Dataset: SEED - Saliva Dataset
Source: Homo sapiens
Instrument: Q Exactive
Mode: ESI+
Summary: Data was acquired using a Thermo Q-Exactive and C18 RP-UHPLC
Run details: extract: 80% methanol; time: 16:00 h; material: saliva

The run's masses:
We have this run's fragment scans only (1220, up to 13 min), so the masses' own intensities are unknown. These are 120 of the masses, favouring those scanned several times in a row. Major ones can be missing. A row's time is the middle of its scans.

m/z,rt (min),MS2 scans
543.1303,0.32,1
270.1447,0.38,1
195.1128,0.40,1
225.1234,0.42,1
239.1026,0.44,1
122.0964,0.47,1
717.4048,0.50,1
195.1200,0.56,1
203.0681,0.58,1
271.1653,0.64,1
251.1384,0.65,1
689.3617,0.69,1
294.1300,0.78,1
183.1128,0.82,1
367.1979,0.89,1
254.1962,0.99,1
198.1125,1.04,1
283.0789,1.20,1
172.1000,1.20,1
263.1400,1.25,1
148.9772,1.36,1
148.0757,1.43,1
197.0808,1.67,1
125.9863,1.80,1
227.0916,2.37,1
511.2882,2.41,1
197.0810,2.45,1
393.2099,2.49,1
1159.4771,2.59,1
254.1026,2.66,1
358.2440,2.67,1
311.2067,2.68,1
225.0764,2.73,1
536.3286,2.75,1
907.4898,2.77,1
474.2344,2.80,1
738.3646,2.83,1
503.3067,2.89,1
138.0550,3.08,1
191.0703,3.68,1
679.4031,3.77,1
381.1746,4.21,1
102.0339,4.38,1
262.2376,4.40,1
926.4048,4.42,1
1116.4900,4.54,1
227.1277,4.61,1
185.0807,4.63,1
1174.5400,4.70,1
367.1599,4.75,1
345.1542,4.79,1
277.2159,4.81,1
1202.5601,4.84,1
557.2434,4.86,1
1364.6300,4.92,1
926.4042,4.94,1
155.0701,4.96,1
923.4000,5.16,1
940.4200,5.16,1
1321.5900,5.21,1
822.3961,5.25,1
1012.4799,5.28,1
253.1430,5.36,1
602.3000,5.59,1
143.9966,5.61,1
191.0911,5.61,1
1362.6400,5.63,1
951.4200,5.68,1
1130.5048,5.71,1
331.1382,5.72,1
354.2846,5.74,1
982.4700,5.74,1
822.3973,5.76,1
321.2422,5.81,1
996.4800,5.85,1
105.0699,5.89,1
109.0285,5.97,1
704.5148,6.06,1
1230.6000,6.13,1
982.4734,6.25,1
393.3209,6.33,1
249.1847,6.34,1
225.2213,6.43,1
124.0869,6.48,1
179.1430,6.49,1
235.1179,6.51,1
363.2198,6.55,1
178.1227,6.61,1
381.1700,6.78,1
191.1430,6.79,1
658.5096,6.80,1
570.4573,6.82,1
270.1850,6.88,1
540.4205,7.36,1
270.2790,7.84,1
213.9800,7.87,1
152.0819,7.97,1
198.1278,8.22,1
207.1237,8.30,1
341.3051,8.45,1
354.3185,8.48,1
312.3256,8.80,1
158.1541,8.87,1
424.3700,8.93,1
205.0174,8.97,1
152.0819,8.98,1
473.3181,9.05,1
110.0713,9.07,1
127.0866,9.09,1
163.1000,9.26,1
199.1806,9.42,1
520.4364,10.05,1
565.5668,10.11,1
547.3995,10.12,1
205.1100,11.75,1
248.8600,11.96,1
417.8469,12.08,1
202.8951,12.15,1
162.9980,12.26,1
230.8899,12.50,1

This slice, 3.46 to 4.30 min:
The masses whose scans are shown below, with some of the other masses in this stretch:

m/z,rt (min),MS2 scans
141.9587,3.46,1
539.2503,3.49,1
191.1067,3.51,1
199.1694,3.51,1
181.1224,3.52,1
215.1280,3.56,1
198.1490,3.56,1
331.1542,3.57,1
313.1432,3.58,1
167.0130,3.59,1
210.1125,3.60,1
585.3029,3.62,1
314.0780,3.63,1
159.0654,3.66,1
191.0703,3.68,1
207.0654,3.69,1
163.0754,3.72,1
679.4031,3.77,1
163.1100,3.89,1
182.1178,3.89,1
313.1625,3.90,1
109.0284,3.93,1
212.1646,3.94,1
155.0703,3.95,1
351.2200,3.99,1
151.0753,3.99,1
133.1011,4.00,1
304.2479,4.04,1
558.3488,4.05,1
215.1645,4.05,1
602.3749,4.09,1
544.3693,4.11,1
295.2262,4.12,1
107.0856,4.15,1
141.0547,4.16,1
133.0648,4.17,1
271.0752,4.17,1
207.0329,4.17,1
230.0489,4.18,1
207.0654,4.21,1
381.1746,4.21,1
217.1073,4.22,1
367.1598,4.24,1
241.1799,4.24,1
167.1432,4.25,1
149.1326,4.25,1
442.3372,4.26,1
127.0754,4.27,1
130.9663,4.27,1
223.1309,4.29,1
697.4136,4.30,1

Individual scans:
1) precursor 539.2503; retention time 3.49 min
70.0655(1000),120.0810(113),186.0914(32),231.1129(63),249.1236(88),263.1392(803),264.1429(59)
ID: Ion formula C28H35N4O7+; adduct and structure open. Estimated probability 0.99. Likely class: Polypeptides.
Peak formulas, by exact mass: 263.1392 C14H19N2O3+; 249.1236 C13H17N2O3+; 231.1129 C13H15N2O2+; 120.0810 C8H10N+; 70.0655 C4H8N+

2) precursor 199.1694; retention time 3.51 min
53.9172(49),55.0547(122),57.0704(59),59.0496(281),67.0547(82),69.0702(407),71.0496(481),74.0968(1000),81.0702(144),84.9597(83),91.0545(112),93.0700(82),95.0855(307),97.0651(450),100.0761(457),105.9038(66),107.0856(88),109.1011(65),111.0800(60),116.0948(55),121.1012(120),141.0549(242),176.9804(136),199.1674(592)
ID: Fragments with one fitting formula: 109.1011 C8H13+, 97.0651 C6H9O+, 95.0855 C7H11+, 81.0702 C6H9+, 71.0496 C4H7O+, 69.0702 C5H9+, 67.0547 C5H7+, 59.0496 C3H7O+, 57.0704 C4H9+, 55.0547 C4H7+.

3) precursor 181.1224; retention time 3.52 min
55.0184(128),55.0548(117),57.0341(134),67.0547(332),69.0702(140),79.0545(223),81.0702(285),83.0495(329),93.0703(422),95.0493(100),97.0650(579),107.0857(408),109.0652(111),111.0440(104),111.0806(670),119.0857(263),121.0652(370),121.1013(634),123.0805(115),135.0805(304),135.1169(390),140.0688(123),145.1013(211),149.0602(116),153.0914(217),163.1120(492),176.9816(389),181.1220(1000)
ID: Ion formula C11H17O2+; adduct and structure open. Estimated probability 1.00.
Peak formulas, by exact mass: 181.1220 precursor; 163.1120 C11H15O+ (loss of H2O); 153.0914 C9H13O2+ (loss of C2H4); 145.1013 C11H13+ (loss of 2 H2O); 135.1169 C10H15+ (loss of CH2O2); 135.0805 C9H11O+ (loss of C2H6O); 123.0805 C8H11O+ (loss of C3H6O); 121.1013 C9H13+ (loss of C2H4O2); 121.0652 C8H9O+ (loss of C3H8O); 119.0857 C9H11+ (loss of C2H6O2); 111.0806 C7H11O+ (loss of C4H6O); 111.0440 C6H7O2+ (loss of C5H10); 109.0652 C7H9O+ (loss of C4H8O); 107.0857 C8H11+ (loss of C3H6O2); 97.0650 C6H9O+ (loss of C5H8O); 95.0493 C6H7O+ (loss of C5H10O); 93.0703 C7H9+ (loss of C4H8O2); 83.0495 C5H7O+ (loss of C6H10O); 81.0702 C6H9+; 79.0545 C6H7+; 69.0702 C5H9+; 67.0547 C5H7+; 57.0341 C3H5O+; 55.0548 C4H7+; 55.0184 C3H3O+

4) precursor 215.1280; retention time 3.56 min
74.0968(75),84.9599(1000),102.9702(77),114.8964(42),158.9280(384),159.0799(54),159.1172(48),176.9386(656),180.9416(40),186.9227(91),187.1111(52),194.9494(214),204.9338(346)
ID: Likely inorganic or metal-containing ion. Estimated probability 0.80.

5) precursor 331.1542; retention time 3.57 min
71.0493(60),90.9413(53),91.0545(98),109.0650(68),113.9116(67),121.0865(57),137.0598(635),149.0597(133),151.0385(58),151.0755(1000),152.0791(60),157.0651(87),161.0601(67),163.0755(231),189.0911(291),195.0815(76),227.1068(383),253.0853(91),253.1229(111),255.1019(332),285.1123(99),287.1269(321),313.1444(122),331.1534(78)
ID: Ion formula C19H23O5+; adduct and structure open. Estimated probability 1.00.
Peak formulas, by exact mass: 331.1534 precursor; 313.1444 C19H21O4+ (loss of H2O); 287.1269 C17H19O4+ (loss of C2H4O); 285.1123 C17H17O4+ (loss of C2H6O); 255.1019 C16H15O3+ (loss of C3H8O2); 253.1229 C17H17O2+ (loss of C2H6O3); 253.0853 C16H13O3+; 227.1068 C15H15O2+; 195.0815 C14H11O+; 189.0911 C12H13O2+; 163.0755 C10H11O2+; 161.0601 C10H9O2+; 157.0651 C11H9O+; 151.0755 C9H11O2+; 151.0385 C8H7O3+; 149.0597 C9H9O2+; 137.0598 C8H9O2+; 121.0865 C5H13O3+; 109.0650 C7H9O+; 91.0545 C7H7+; 71.0493 C4H7O+

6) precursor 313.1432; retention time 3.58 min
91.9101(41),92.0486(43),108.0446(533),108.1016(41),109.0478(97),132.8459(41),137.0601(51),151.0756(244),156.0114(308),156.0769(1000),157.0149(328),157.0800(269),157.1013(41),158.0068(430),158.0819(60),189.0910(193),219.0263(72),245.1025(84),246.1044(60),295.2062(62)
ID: Ion formula C19H21O4+; adduct and structure open. This ion alone may not settle the call.

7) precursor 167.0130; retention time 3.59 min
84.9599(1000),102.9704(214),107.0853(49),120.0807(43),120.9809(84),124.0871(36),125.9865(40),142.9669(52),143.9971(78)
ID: Likely inorganic or metal-containing ion. Estimated probability 0.80.

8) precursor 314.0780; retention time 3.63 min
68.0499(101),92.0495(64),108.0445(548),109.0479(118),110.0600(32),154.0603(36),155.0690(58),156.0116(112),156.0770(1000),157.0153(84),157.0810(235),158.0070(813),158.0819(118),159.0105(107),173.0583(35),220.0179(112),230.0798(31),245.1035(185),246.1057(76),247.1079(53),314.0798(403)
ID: Fragments with one fitting formula: 158.0819 C7H12NO3+, 156.0770 C6H10N3O2+, 108.0445 C6H6NO+, 92.0495 C6H6N+, 68.0499 C4H6N+.

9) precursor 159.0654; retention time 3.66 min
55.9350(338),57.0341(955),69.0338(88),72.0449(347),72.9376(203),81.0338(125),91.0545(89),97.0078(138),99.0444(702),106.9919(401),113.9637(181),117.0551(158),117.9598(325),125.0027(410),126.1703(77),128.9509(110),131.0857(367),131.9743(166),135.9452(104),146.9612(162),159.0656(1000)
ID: Ion formula probably C7H11O4+.

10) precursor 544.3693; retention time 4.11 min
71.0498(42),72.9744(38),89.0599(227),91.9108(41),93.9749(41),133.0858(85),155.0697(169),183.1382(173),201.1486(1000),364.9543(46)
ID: Likely formula C25H50O11 ([M+NH4]+, ion C25H54NO11+). Estimated probability 0.97.
Peak formulas, by exact mass: 201.1486 C11H21O3+; 183.1382 C11H19O2+; 155.0697 C8H11O3+; 133.0858 C6H13O3+; 89.0599 C4H9O2+; 71.0498 C4H7O+
Structure candidates for C25H50O11 [M+NH4]+, most likely first: O=C(CCCCCCCCO)OCCOCCOCCOCCOCCOCCOCCOCCO (in silico), p=0.19; other, p=0.81

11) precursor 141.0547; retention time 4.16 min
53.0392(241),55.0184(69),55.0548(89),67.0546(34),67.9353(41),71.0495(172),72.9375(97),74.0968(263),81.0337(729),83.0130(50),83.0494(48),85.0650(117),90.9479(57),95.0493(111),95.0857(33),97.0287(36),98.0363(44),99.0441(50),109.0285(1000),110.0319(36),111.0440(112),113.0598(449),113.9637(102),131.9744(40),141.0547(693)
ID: Likely formula C7H8O3 ([M+H]+, ion C7H9O3+). Estimated probability 0.82.
Peak formulas, by exact mass: 141.0547 precursor; 113.0598 C6H9O2+ (loss of CO); 111.0440 C6H7O2+ (loss of CH2O); 109.0285 C6H5O2+ (loss of CH4O); 99.0441 C5H7O2+ (loss of C2H2O); 95.0493 C6H7O+ (loss of CH2O2); 85.0650 C5H9O+ (loss of C2O2); 83.0494 C5H7O+ (loss of C2H2O2); 83.0130 C4H3O2+ (loss of C3H6O); 81.0337 C5H5O+ (loss of C2H4O2); 71.0495 C4H7O+ (loss of C3H2O2); 55.0548 C4H7+ (loss of C3H2O3); 55.0184 C3H3O+ (loss of C4H6O2); 53.0392 C4H5+ (loss of C3H4O3)

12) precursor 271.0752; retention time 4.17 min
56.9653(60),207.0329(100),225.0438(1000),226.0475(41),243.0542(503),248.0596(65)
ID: Likely siloxane background ion. Estimated probability 0.95.

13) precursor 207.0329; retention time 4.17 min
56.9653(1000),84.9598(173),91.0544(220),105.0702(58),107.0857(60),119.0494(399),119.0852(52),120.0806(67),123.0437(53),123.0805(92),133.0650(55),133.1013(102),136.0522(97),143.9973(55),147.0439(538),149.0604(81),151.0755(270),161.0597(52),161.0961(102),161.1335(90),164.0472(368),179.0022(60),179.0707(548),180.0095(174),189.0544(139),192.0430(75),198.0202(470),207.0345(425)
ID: Likely calcium adduct ion: CaC9H11O3+. Estimated probability 0.65.

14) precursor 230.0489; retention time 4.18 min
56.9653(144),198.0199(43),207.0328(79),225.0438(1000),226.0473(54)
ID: Likely siloxane background ion. Estimated probability 0.95.

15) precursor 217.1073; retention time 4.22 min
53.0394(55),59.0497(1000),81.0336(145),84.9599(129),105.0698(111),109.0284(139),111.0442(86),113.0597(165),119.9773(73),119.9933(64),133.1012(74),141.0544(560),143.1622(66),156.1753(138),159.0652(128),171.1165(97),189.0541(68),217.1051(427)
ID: Likely formula C10H16O5 ([M+H]+, ion C10H17O5+). This scan alone may not settle the call. Estimated probability 0.77.
Peak formulas, by exact mass: 217.1051 precursor; 159.0652 C7H11O4+ (loss of C3H6O); 141.0544 C7H9O3+ (loss of C3H8O2); 113.0597 C6H9O2+; 111.0442 C6H7O2+; 109.0284 C6H5O2+; 105.0698 C8H9+; 81.0336 C5H5O+; 59.0497 C3H7O+; 53.0394 C4H5+

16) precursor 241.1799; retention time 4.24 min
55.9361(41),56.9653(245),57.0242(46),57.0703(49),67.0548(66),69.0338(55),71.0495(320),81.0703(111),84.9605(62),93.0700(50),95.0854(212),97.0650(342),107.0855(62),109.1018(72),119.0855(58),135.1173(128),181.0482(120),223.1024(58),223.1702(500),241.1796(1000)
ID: Ion formula C14H25O3+; adduct and structure open. Estimated probability 0.99.
Peak formulas, by exact mass: 241.1796 precursor; 223.1702 C14H23O2+ (loss of H2O); 135.1173 C10H15+; 119.0855 C9H11+; 109.1018 C8H13+; 107.0855 C8H11+; 97.0650 C6H9O+; 95.0854 C7H11+; 93.0700 C7H9+; 81.0703 C6H9+; 71.0495 C4H7O+; 69.0338 C4H5O+; 67.0548 C5H7+; 57.0703 C4H9+

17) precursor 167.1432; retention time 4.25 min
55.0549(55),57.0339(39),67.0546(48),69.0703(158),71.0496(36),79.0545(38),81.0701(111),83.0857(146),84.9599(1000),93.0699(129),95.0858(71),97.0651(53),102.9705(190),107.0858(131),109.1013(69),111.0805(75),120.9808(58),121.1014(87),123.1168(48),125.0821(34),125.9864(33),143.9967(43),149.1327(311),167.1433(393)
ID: Ion formula C11H19O+; adduct and structure open.

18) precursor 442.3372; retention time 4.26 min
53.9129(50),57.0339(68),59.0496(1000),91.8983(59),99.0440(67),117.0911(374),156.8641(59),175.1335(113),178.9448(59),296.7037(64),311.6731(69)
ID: Likely PPG (7), CC(O)COC(C)COC(C)COC(C)COC(C)COC(C)COC(C)CO (C21H44O8, [M+NH4]+). Estimated probability 0.83. Likely class: Organooxygen compounds.
Peak formulas, by exact mass: 175.1335 C9H19O3+; 117.0911 C6H13O2+; 99.0440 C5H7O2+; 59.0496 C3H7O+; 57.0339 C3H5O+
Structure candidates for C21H44O8 [M+NH4]+, most likely first: PPG (7), CC(O)COC(C)COC(C)COC(C)COC(C)COC(C)COC(C)CO, p=0.83; CC(O)COCC(C)OCC(C)OCC(C)OCC(C)OCC(C)OCC(C)O, p=0.03; other, p=0.14

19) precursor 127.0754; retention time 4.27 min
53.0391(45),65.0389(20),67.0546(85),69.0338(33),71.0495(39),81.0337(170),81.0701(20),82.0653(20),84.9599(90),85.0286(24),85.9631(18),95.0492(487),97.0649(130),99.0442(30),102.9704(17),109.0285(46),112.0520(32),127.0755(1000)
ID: Likely formula C7H10O2 ([M+H]+, ion C7H11O2+). Estimated probability 0.74.
Peak formulas, by exact mass: 127.0755 precursor; 99.0442 C5H7O2+ (loss of C2H4); 97.0649 C6H9O+ (loss of CH2O); 95.0492 C6H7O+ (loss of CH4O); 85.0286 C4H5O2+ (loss of C3H6); 81.0701 C6H9+ (loss of CH2O2); 81.0337 C5H5O+ (loss of C2H6O); 71.0495 C4H7O+ (loss of C3H4O); 69.0338 C4H5O+ (loss of C3H6O); 67.0546 C5H7+ (loss of C2H4O2); 65.0389 C5H5+ (loss of C2H6O2); 53.0391 C4H5+ (loss of C3H6O2)

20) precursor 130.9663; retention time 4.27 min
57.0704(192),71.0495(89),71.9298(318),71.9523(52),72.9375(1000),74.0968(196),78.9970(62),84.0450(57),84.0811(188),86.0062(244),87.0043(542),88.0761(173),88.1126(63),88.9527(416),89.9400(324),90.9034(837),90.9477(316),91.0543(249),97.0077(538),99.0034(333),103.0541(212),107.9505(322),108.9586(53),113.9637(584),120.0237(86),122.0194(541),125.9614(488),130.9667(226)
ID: Likely iron adduct ion: FeC2H5NO2+. Estimated probability 0.97.

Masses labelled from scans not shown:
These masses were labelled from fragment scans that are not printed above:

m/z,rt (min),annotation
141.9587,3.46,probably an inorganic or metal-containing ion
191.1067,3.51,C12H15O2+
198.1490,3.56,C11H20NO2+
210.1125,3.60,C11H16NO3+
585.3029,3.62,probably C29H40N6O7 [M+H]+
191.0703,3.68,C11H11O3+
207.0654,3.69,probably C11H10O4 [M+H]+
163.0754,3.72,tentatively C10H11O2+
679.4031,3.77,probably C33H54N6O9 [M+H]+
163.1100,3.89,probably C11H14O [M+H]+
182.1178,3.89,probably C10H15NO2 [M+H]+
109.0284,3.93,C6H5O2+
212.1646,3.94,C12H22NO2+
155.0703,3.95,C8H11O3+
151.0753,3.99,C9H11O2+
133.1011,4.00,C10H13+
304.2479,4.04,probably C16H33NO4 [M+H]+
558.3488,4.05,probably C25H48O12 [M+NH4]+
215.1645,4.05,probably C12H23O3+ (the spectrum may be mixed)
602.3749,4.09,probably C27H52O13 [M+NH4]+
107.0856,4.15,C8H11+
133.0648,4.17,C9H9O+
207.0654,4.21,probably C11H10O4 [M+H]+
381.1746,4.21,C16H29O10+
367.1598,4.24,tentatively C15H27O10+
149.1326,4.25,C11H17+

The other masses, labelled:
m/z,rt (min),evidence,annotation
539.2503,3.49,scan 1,C28H35N4O7+
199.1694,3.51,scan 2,no label
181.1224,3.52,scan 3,C11H17O2+
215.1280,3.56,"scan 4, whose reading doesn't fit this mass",no label
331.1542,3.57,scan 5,C19H23O5+
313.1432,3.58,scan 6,probably C19H21O4+
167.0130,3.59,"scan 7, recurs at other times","probably an inorganic or metal-containing ion (perhaps background, or a peak's tail)"
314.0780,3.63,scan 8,no label
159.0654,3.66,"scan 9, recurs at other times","tentatively C7H11O4+ (perhaps background, or a peak's tail)"
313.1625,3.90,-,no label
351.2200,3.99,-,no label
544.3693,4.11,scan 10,probably C25H50O11 [M+NH4]+
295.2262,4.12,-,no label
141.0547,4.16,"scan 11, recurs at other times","probably C7H8O3 [M+H]+ (perhaps background, or a peak's tail)"
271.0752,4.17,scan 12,probably a siloxane background ion
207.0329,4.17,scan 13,probably a calcium adduct ion
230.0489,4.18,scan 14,probably a siloxane background ion
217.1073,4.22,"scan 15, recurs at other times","probably C10H16O5 [M+H]+ (perhaps background, or a peak's tail)"
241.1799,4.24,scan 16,C14H25O3+
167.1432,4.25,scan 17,probably C11H19O+
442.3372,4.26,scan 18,"likely PPG (7), C21H44O8 [M+NH4]+, usually a lab contaminant"
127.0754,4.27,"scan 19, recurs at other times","probably C7H10O2 [M+H]+ (perhaps background, or a peak's tail)"
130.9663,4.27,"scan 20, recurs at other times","probably an iron adduct ion (perhaps background, or a peak's tail)"
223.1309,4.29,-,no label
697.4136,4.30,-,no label